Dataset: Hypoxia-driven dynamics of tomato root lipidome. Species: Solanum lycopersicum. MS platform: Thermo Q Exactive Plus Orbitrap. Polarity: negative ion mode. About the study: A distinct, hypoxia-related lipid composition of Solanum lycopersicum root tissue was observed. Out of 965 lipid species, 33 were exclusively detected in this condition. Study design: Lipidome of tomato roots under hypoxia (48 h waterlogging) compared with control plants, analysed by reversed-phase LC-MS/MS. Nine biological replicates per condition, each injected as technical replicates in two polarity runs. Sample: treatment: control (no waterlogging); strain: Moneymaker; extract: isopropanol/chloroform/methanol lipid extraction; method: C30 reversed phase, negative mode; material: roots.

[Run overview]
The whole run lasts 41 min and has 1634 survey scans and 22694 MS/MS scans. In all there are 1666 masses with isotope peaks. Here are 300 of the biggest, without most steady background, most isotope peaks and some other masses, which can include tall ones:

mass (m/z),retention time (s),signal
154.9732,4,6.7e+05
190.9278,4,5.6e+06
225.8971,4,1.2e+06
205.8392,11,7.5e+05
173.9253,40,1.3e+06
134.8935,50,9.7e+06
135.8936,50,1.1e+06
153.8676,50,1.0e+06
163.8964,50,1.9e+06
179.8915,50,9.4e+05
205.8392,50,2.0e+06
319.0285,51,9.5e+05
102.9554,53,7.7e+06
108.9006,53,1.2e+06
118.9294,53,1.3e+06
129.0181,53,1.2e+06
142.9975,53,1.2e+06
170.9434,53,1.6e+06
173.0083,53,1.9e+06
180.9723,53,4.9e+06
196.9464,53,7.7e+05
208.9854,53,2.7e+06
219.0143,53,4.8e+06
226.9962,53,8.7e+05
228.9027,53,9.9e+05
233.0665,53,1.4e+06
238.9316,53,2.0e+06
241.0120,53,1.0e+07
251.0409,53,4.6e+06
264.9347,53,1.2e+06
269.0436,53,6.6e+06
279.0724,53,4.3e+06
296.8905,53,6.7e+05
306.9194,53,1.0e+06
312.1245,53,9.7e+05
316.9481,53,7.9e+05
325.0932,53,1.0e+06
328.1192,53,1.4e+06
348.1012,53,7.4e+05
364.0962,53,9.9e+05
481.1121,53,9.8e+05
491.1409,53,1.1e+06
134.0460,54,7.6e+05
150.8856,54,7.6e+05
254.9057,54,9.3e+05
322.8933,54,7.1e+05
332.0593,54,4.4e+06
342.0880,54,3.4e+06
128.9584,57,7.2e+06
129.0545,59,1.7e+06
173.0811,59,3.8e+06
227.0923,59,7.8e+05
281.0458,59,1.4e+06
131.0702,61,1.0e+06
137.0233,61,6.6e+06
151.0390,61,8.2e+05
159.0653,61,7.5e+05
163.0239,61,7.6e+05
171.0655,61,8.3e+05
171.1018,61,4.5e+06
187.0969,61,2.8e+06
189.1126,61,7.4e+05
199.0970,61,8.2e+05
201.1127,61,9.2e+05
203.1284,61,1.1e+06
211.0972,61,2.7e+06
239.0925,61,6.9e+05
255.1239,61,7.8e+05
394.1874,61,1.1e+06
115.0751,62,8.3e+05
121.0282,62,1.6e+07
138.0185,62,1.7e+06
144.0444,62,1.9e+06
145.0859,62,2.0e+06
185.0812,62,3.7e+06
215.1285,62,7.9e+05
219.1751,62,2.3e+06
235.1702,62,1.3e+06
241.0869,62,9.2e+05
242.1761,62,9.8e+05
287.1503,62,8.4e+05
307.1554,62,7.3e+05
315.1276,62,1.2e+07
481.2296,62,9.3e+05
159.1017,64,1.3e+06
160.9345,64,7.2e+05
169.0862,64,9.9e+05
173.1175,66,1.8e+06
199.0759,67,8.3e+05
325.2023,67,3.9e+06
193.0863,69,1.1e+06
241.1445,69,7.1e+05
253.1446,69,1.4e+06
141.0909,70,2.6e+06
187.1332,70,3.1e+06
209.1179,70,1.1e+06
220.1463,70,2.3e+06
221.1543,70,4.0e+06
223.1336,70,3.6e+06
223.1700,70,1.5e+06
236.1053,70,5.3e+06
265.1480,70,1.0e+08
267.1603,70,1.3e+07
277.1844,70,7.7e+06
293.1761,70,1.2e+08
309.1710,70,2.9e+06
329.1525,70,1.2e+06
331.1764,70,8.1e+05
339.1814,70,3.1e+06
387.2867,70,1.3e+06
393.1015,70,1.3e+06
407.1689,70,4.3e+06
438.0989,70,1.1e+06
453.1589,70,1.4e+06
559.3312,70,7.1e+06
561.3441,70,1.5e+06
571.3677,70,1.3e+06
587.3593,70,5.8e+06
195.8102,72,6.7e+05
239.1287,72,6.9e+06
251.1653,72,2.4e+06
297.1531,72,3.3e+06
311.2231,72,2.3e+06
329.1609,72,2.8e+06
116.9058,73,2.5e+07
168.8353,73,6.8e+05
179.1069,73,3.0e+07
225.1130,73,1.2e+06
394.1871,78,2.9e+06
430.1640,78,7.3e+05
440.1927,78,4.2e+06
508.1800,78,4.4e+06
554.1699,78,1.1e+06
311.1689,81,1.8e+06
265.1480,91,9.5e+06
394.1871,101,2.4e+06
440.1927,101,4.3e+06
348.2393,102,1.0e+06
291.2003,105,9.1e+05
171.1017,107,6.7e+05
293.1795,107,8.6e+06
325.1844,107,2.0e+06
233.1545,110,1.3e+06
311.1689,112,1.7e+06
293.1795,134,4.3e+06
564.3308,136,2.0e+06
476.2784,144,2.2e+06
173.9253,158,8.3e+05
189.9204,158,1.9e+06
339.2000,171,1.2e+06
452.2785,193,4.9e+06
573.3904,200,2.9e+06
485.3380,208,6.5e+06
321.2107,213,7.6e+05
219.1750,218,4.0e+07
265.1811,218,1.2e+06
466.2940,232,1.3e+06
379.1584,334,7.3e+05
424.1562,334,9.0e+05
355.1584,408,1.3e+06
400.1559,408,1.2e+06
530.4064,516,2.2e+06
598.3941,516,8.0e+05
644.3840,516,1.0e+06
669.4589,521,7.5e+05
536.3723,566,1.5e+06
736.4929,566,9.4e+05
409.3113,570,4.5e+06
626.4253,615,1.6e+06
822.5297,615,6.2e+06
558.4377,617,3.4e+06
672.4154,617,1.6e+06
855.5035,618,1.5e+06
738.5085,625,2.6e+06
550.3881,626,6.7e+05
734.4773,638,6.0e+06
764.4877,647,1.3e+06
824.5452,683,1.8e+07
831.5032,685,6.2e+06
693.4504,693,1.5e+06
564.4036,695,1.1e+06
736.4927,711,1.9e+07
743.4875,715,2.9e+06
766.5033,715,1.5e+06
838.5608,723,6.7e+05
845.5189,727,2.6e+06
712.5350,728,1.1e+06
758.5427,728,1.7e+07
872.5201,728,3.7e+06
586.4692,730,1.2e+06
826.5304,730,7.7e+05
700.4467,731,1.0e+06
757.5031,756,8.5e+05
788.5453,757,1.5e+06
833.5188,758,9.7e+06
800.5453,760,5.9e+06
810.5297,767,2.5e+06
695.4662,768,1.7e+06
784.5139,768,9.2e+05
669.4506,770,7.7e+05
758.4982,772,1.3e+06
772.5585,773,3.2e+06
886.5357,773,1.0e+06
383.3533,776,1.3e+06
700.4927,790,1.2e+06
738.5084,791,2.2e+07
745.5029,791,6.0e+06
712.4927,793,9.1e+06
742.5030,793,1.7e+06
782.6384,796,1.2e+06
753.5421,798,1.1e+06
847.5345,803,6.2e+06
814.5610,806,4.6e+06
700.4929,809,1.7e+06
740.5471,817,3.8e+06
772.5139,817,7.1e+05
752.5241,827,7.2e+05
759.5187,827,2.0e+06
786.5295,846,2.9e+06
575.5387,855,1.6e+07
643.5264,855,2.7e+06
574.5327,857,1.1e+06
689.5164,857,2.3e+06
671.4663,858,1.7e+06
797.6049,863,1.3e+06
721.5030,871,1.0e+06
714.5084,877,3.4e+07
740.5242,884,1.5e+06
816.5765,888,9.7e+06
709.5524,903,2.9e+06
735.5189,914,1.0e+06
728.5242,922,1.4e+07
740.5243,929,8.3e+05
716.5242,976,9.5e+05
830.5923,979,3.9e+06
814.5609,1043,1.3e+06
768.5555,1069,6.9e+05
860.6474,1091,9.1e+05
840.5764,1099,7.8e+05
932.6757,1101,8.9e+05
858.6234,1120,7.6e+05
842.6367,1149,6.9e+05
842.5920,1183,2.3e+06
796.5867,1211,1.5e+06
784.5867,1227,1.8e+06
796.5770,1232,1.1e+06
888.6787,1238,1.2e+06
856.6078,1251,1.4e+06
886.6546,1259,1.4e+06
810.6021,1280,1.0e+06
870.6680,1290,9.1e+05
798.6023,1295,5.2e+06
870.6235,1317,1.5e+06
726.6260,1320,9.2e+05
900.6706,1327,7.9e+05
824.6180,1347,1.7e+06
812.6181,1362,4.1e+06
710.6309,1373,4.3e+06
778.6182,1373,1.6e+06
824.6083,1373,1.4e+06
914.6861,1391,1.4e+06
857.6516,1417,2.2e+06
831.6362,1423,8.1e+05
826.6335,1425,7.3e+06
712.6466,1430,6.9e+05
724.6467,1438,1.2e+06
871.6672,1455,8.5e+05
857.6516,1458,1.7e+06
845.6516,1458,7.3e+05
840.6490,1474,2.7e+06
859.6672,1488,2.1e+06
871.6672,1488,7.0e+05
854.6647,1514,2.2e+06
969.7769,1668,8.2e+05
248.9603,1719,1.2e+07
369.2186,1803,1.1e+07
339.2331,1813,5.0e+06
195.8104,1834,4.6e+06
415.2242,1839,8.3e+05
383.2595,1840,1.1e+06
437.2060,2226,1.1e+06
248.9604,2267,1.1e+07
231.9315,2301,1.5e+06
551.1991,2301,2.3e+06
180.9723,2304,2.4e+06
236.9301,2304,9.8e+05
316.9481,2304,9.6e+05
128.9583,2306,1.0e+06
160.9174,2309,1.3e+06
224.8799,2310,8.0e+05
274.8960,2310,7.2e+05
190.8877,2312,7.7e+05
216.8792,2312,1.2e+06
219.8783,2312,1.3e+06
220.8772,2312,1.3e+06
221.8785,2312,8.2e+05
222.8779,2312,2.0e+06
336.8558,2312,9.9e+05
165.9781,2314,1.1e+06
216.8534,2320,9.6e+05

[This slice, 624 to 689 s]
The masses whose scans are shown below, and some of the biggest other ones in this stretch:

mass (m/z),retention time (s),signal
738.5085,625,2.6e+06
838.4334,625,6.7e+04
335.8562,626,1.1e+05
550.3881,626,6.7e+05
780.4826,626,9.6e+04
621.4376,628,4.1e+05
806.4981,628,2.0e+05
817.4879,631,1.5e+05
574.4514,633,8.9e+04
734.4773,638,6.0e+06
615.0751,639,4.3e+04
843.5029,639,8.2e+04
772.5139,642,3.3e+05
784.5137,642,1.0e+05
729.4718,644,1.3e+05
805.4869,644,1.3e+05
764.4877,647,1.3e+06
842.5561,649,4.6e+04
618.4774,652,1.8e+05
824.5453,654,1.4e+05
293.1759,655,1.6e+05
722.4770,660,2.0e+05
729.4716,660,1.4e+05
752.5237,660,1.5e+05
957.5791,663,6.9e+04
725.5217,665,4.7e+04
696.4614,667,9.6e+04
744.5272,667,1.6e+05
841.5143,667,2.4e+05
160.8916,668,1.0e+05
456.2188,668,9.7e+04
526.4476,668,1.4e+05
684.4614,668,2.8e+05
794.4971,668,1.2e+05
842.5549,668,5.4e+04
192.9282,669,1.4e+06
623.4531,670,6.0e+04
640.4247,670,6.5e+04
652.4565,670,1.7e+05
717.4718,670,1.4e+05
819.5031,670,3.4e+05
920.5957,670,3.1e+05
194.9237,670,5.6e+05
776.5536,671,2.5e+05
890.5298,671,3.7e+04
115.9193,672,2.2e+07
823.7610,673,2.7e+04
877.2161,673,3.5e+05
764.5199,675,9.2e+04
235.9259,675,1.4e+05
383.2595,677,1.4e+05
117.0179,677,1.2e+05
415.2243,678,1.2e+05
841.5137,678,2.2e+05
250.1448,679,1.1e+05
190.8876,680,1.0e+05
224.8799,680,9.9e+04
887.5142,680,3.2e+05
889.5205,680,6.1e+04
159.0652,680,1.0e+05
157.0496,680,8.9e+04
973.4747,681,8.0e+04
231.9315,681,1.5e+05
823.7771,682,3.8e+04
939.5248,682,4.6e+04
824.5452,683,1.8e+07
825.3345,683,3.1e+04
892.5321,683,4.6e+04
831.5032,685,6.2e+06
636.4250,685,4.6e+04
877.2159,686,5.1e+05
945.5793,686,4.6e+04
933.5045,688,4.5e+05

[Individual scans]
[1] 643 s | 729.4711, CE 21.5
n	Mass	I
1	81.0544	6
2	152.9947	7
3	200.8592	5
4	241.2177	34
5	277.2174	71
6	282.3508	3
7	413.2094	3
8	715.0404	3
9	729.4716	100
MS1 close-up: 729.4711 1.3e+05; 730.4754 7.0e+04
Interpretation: PG 15:0_18:3, C39H71O10P, [M-H]-; phosphatidylglycerol (or its isomer BMP) by its class-specific fragments.
Fragment ions: 729.4716 C39H70O10P- precursor; 413.2094 C21H34O6P-; 277.2174 C18H29O2-; 241.2177 C15H29O2-

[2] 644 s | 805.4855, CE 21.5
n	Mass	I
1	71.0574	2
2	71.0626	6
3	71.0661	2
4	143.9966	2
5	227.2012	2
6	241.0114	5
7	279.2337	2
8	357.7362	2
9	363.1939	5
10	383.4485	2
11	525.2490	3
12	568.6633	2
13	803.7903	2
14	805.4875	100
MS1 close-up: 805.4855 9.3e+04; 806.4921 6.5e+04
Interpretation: Fragments are those of a phosphatidylinositol. Mass fits PI 14:0_18:2, C41H75O13P, as [M-H]-.
Fragment ions: 805.4875 C41H74O13P- precursor; 363.1939 C17H32O6P-; 279.2337 C18H31O2-; 241.0114 C6H10O8P-; 227.2012 C14H27O2-

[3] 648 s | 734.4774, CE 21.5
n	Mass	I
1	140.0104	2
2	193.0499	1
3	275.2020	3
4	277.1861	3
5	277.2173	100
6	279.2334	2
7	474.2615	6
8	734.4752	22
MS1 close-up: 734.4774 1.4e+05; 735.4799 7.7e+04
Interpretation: Lipid: PE 18:3_18:3 (C41H70NO8P, [M-H]-).
Fragment ions: 734.4752 C41H69NO8P- precursor; 474.2615 C23H41NO7P-; 277.2173 C18H29O2-

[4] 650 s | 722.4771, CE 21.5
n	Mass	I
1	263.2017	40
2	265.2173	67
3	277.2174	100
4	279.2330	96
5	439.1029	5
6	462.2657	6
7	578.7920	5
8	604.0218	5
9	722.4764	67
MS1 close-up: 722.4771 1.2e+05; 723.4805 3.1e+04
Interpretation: Likely formula C40H70NO8P ([M-H]-, ion C40H69NO8P-).
Fragment ions: 722.4764 C40H69NO8P- precursor; 279.2330 C18H31O2-; 277.2174 C18H29O2-; 265.2173 C17H29O2-; 263.2017 C17H27O2-

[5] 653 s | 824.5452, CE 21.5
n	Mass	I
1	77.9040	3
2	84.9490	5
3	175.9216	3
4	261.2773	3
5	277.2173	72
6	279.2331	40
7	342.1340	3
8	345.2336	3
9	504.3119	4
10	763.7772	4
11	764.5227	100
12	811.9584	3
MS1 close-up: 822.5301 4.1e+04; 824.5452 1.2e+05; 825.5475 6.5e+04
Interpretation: Level 3: PC 18:2_18:3 | C44H78NO8P | [M+HCOO]-.
Fragment ions: 764.5227 C43H75NO8P- loss of C2H4O2; 279.2331 C18H31O2-; 277.2173 C18H29O2-

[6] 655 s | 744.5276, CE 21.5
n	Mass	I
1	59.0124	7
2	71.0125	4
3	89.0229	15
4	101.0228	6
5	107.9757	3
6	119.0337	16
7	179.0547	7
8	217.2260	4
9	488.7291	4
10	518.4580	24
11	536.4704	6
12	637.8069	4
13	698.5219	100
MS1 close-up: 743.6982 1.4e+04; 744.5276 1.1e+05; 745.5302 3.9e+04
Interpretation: The ion is C40H74NO11-. Class: Sphingolipids.
Fragment ions: 698.5219 C39H72NO9- loss of CH2O2; 518.4580 C33H60NO3-

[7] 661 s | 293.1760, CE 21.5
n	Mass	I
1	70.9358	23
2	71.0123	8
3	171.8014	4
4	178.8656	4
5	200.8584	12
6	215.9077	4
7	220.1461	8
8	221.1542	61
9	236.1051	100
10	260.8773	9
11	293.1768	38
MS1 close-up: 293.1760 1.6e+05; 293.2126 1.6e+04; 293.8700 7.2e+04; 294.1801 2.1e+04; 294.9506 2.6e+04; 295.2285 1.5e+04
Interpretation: Likely formula C17H26O4 ([M-H]-, ion C17H25O4-).
Chance of each structure for C17H26O4 [M-H]-: CC(C)(C)C1=CC(O)(CCC(=O)O)C=C(C(C)(C)C)C1=O: 0.36; CCOC(=O)C1=CC(O)(C(C)(C)C)C(=O)C(C(C)(C)C)=C1: 0.04; (3,5-ditert-butyl-4-hydroxyphenyl) 3-hydroxypropanoate, CC(C)(C)c1cc(OC(=O)CCO)cc(C(C)(C)C)c1O: 0.04; something else: 0.56
Fragment ions: 293.1768 C17H25O4- precursor; 236.1051 C13H16O4-•; 221.1542 C14H21O2- loss of C3H4O2

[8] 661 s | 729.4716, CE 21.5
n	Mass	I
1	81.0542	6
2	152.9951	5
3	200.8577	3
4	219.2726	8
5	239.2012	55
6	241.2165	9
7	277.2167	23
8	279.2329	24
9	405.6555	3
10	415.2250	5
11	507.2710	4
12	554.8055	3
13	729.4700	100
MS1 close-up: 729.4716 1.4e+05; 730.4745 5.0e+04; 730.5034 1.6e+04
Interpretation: PG 33:3, C39H71O10P, [M-H]-; phosphatidylglycerol (or its isomer BMP) by its class-specific fragments.
Fragment ions: 729.4700 C39H70O10P- precursor; 415.2250 C21H36O6P-; 279.2329 C18H31O2-; 277.2167 C18H29O2-; 241.2165 C15H29O2-; 239.2012 C15H27O2-; 152.9951 C3H6O5P-

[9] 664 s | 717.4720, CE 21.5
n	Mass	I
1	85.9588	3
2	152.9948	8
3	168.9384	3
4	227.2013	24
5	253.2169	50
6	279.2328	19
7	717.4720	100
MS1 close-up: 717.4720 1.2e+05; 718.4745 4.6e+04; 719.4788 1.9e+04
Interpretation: Lipid: PG 32:2 (C38H71O10P, [M-H]-).
Fragment ions: 717.4720 C38H70O10P- precursor; 279.2328 C18H31O2-; 253.2169 C16H29O2-; 227.2013 C14H27O2-

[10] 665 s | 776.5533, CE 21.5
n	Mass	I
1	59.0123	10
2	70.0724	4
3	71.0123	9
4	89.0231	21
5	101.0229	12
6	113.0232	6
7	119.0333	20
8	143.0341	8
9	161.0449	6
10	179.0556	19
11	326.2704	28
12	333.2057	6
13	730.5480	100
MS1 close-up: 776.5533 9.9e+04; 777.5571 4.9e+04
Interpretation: The ion is C41H78NO12-.
Fragment ions: 730.5480 C40H76NO10- loss of CH2O2; 326.2704 C19H36NO3-; 179.0556 C6H11O6-; 161.0449 C6H9O5-; 143.0341 C6H7O4-

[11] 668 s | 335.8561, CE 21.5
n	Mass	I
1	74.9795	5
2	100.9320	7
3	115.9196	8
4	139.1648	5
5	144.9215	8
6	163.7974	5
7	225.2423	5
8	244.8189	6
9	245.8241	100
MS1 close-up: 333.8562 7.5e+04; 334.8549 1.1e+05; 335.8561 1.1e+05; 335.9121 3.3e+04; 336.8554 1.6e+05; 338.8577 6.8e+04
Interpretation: Likely inorganic or metal-containing ion.

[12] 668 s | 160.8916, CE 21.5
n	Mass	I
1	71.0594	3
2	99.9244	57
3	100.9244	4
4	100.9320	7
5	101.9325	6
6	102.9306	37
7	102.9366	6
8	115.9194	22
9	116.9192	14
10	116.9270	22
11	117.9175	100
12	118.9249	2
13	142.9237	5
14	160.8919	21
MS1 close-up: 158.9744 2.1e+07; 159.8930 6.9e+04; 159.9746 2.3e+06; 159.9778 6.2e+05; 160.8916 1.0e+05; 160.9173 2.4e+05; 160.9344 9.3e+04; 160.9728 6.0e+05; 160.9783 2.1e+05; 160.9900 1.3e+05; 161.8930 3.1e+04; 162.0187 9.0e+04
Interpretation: Likely inorganic or metal-containing ion. The spectrum may be mixed.

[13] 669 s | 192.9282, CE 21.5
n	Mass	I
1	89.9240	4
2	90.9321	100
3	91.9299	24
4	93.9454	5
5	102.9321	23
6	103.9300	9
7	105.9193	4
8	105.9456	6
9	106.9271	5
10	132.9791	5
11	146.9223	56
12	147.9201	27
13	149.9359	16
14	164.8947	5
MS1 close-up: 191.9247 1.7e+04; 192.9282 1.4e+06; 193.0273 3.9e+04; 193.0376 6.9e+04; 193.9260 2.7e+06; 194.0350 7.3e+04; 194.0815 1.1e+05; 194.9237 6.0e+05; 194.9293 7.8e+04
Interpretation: Likely inorganic or metal-containing ion.

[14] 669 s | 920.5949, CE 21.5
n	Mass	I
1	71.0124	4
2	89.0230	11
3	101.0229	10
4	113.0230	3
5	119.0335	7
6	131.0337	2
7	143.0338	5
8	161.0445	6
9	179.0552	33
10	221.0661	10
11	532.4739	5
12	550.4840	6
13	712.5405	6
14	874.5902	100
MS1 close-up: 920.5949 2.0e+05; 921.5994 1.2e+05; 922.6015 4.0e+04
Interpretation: Tentative composition C47H86NO16-.
Fragment ions: 874.5902 C46H84NO14- loss of CH2O2; 550.4840 C34H64NO4-; 532.4739 C34H62NO3-; 221.0661 C8H13O7-; 179.0552 C6H11O6-

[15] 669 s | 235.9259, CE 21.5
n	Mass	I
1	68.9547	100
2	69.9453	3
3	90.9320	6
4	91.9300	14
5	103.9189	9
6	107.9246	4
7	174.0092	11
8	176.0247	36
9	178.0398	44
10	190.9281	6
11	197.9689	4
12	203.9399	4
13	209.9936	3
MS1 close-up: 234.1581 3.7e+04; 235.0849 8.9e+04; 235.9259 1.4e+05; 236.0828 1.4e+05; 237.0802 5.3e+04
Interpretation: Likely inorganic or metal-containing ion. This scan alone may not settle the call.

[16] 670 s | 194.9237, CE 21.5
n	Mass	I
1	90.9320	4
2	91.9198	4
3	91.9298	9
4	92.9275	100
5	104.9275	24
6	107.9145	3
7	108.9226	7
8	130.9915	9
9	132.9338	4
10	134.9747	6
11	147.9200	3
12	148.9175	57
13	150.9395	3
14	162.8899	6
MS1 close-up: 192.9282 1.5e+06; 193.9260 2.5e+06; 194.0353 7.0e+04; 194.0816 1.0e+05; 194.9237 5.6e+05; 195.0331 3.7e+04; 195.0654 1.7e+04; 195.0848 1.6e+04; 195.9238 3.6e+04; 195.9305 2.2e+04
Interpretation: Likely inorganic or metal-containing ion.

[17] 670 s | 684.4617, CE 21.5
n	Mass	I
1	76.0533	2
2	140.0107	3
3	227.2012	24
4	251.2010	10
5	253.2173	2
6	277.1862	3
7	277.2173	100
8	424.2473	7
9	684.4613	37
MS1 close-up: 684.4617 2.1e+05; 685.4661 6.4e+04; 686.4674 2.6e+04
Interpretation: Level 3: PE 14:0_18:3 | C37H68NO8P | [M-H]-.
Fragment ions: 684.4613 C37H67NO8P- precursor; 424.2473 C19H39NO7P-; 277.2173 C18H29O2-; 251.2010 C16H27O2-; 227.2012 C14H27O2-

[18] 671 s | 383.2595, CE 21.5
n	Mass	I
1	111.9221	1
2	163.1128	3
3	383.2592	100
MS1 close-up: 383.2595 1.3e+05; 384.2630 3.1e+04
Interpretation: The ion is C25H35O3-. This scan alone may not settle the call.
Chance of each structure for C25H36O3 [M-H]-: CCOC(c1cc(C)cc(C(C)(C)C)c1O)c1cc(C)cc(C(C)(C)C)c1O: 0.10; something else: 0.90
Fragment ions: 383.2592 C25H35O3- precursor; 163.1128 C11H15O-

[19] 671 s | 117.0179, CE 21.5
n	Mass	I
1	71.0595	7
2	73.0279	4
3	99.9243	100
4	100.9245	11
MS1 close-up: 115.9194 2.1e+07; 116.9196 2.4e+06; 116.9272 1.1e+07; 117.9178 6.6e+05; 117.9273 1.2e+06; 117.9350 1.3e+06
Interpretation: Likely inorganic or metal-containing ion. This scan alone may not settle the call. The spectrum may be mixed.

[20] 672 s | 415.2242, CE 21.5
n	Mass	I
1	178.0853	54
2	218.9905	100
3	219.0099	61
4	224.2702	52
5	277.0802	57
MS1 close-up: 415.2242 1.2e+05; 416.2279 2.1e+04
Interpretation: Tentative composition C23H31N2O5-. This ion alone may not settle the call.

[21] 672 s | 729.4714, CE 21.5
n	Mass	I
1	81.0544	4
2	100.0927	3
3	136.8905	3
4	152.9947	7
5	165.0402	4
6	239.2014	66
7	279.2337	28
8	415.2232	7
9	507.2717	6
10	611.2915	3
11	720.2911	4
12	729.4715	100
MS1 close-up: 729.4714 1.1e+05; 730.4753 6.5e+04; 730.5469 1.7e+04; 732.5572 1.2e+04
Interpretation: PG 15:1_18:2, C39H71O10P, [M-H]-; phosphatidylglycerol (or its isomer BMP) by its class-specific fragments.
Fragment ions: 729.4715 C39H70O10P- precursor; 507.2717 C24H44O9P-; 279.2337 C18H31O2-; 239.2014 C15H27O2-; 165.0402 C5H9O6-

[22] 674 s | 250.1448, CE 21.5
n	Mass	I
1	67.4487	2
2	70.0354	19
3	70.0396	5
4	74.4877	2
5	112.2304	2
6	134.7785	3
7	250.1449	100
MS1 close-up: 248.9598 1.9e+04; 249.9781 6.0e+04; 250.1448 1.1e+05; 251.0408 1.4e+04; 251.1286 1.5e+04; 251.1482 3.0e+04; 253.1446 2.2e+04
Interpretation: Likely inorganic or metal-containing ion. This scan alone may not settle the call.

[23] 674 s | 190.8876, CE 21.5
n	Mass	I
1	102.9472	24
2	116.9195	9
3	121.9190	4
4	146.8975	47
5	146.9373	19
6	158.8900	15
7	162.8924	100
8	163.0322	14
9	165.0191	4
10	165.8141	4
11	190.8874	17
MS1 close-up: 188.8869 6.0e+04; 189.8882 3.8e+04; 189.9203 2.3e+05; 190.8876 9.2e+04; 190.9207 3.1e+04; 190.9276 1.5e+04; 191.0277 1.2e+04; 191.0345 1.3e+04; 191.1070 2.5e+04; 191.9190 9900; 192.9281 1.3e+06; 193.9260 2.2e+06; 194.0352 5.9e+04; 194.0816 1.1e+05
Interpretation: Likely inorganic or metal-containing ion. The spectrum may be mixed.

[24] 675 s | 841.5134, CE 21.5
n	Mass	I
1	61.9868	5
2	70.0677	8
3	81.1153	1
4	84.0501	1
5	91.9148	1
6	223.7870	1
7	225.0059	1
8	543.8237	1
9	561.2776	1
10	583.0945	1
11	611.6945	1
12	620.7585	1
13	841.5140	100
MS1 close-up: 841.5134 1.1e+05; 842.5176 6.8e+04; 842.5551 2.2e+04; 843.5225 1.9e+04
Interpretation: Level 3: SQDG 36:4 | C45H78O12S | [M-H]-.

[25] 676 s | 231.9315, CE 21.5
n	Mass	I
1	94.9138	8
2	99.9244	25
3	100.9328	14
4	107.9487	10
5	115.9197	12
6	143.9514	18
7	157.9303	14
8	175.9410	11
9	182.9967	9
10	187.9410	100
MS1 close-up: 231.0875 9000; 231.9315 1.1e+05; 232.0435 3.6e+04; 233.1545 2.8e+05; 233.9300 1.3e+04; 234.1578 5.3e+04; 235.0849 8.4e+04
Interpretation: Likely inorganic or metal-containing ion.

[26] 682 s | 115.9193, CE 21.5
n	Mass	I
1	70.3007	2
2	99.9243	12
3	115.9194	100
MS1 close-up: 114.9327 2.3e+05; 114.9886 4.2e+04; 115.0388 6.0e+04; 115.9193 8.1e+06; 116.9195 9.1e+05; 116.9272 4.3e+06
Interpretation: Likely inorganic or metal-containing ion. This scan alone may not settle the call.

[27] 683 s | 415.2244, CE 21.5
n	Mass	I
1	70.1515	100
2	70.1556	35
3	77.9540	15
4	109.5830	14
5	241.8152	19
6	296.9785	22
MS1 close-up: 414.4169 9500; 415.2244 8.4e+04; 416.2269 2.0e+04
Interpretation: Tentative composition C23H31N2O5-. This ion alone may not settle the call. Much of the strong signal is not assigned to this ion.

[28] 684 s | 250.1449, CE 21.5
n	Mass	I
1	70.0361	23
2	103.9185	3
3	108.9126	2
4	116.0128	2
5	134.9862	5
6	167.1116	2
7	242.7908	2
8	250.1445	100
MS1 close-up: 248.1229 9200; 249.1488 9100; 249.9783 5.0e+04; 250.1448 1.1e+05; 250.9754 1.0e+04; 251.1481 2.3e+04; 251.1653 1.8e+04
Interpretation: Likely inorganic or metal-containing ion. This scan alone may not settle the call.

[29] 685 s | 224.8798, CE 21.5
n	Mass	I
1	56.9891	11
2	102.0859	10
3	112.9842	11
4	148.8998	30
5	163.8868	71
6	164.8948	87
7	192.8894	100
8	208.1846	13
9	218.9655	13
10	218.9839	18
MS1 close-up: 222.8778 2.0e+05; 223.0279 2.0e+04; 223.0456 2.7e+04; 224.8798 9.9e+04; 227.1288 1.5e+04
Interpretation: Likely inorganic or metal-containing ion.

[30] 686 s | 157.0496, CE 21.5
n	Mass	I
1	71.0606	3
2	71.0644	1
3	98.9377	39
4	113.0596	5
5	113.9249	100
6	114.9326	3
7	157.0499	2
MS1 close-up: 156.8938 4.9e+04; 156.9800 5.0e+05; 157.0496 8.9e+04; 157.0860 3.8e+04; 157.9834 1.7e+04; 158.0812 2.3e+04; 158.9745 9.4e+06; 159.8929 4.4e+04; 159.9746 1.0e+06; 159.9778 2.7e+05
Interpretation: Likely inorganic or metal-containing ion. The spectrum may be mixed.

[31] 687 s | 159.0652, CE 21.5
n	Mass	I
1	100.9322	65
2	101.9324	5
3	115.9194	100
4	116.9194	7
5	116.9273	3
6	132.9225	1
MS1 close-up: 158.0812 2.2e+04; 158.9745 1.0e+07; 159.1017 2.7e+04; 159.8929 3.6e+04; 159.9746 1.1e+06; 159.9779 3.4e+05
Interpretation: Likely inorganic or metal-containing ion. The spectrum may be mixed.

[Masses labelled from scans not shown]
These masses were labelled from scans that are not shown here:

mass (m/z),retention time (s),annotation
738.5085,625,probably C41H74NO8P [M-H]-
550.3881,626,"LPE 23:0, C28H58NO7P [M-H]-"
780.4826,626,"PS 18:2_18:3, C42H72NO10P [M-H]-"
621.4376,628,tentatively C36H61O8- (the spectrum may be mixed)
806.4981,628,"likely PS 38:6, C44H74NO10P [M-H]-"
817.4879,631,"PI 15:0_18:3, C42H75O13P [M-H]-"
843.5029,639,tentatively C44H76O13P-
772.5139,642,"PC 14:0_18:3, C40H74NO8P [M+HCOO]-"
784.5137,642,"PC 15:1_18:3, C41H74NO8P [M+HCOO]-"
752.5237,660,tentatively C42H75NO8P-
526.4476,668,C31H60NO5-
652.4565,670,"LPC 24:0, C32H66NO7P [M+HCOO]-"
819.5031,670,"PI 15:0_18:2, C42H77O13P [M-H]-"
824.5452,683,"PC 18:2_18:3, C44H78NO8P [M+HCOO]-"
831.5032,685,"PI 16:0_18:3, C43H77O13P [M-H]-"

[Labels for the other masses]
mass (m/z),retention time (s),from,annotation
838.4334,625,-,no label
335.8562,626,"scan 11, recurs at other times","probably an inorganic or metal-containing ion (perhaps background, or a peak's tail)"
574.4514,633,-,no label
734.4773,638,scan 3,"PE 18:3_18:3, C41H70NO8P [M-H]-"
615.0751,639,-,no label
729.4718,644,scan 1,"PG 15:0_18:3 or its isomer BMP, C39H71O10P [M-H]-"
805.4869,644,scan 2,"PI 14:0_18:2, C41H75O13P [M-H]-"
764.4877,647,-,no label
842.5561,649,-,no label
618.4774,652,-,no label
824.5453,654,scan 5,"PC 18:2_18:3, C44H78NO8P [M+HCOO]-"
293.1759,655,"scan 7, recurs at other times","probably C17H26O4 [M-H]- (perhaps background, or a peak's tail)"
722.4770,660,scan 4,probably C40H70NO8P [M-H]-
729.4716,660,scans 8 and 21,"PG 33:3 or its isomer BMP, C39H71O10P [M-H]-"
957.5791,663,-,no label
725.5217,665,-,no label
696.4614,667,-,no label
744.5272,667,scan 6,C40H74NO11-
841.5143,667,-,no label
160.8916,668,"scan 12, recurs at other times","probably an inorganic or metal-containing ion (perhaps background, or a peak's tail)"
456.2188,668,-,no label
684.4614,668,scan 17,"PE 14:0_18:3, C37H68NO8P [M-H]-"
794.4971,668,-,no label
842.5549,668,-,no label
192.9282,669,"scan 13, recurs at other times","probably an inorganic or metal-containing ion (perhaps background, or a peak's tail)"
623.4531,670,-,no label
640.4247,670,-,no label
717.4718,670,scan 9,"PG 32:2 or its isomer BMP, C38H71O10P [M-H]-"
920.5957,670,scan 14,tentatively C47H86NO16-
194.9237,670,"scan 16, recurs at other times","probably an inorganic or metal-containing ion (perhaps background, or a peak's tail)"
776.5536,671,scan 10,C41H78NO12-
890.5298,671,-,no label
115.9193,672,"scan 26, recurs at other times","probably an inorganic or metal-containing ion (perhaps background, or a peak's tail)"
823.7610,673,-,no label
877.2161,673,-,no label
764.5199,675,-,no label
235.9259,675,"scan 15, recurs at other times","probably an inorganic or metal-containing ion (perhaps background, or a peak's tail)"
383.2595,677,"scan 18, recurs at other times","probably C25H35O3- (perhaps background, or a peak's tail)"
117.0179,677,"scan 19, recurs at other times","probably an inorganic or metal-containing ion (perhaps background, or a peak's tail)"
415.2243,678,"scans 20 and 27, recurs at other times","tentatively C23H31N2O5- (perhaps background, or a peak's tail)"
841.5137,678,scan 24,"SQDG 36:4, C45H78O12S [M-H]-"
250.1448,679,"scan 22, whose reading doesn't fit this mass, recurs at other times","no label (perhaps background, or a peak's tail)"
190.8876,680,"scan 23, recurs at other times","probably an inorganic or metal-containing ion (perhaps background, or a peak's tail)"
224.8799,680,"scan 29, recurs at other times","probably an inorganic or metal-containing ion (perhaps background, or a peak's tail)"
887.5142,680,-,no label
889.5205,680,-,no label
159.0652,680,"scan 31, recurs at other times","probably an inorganic or metal-containing ion (perhaps background, or a peak's tail)"
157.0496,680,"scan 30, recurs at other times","probably an inorganic or metal-containing ion (perhaps background, or a peak's tail)"
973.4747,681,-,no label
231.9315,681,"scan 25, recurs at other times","probably an inorganic or metal-containing ion (perhaps background, or a peak's tail)"
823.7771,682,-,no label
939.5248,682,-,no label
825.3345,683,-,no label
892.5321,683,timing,probably [M+HCOO+HCOONa]- of the molecule that gives 824.5452 (PC 18:2_18:3)
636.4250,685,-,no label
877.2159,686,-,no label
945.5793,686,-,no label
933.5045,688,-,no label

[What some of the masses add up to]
- At 683 s, 2 masses probably come from one molecule, PC 18:2_18:3 (C44H78NO8P): 824.5452 [M+HCOO]- and 892.5321 [M+HCOO+HCOONa]-.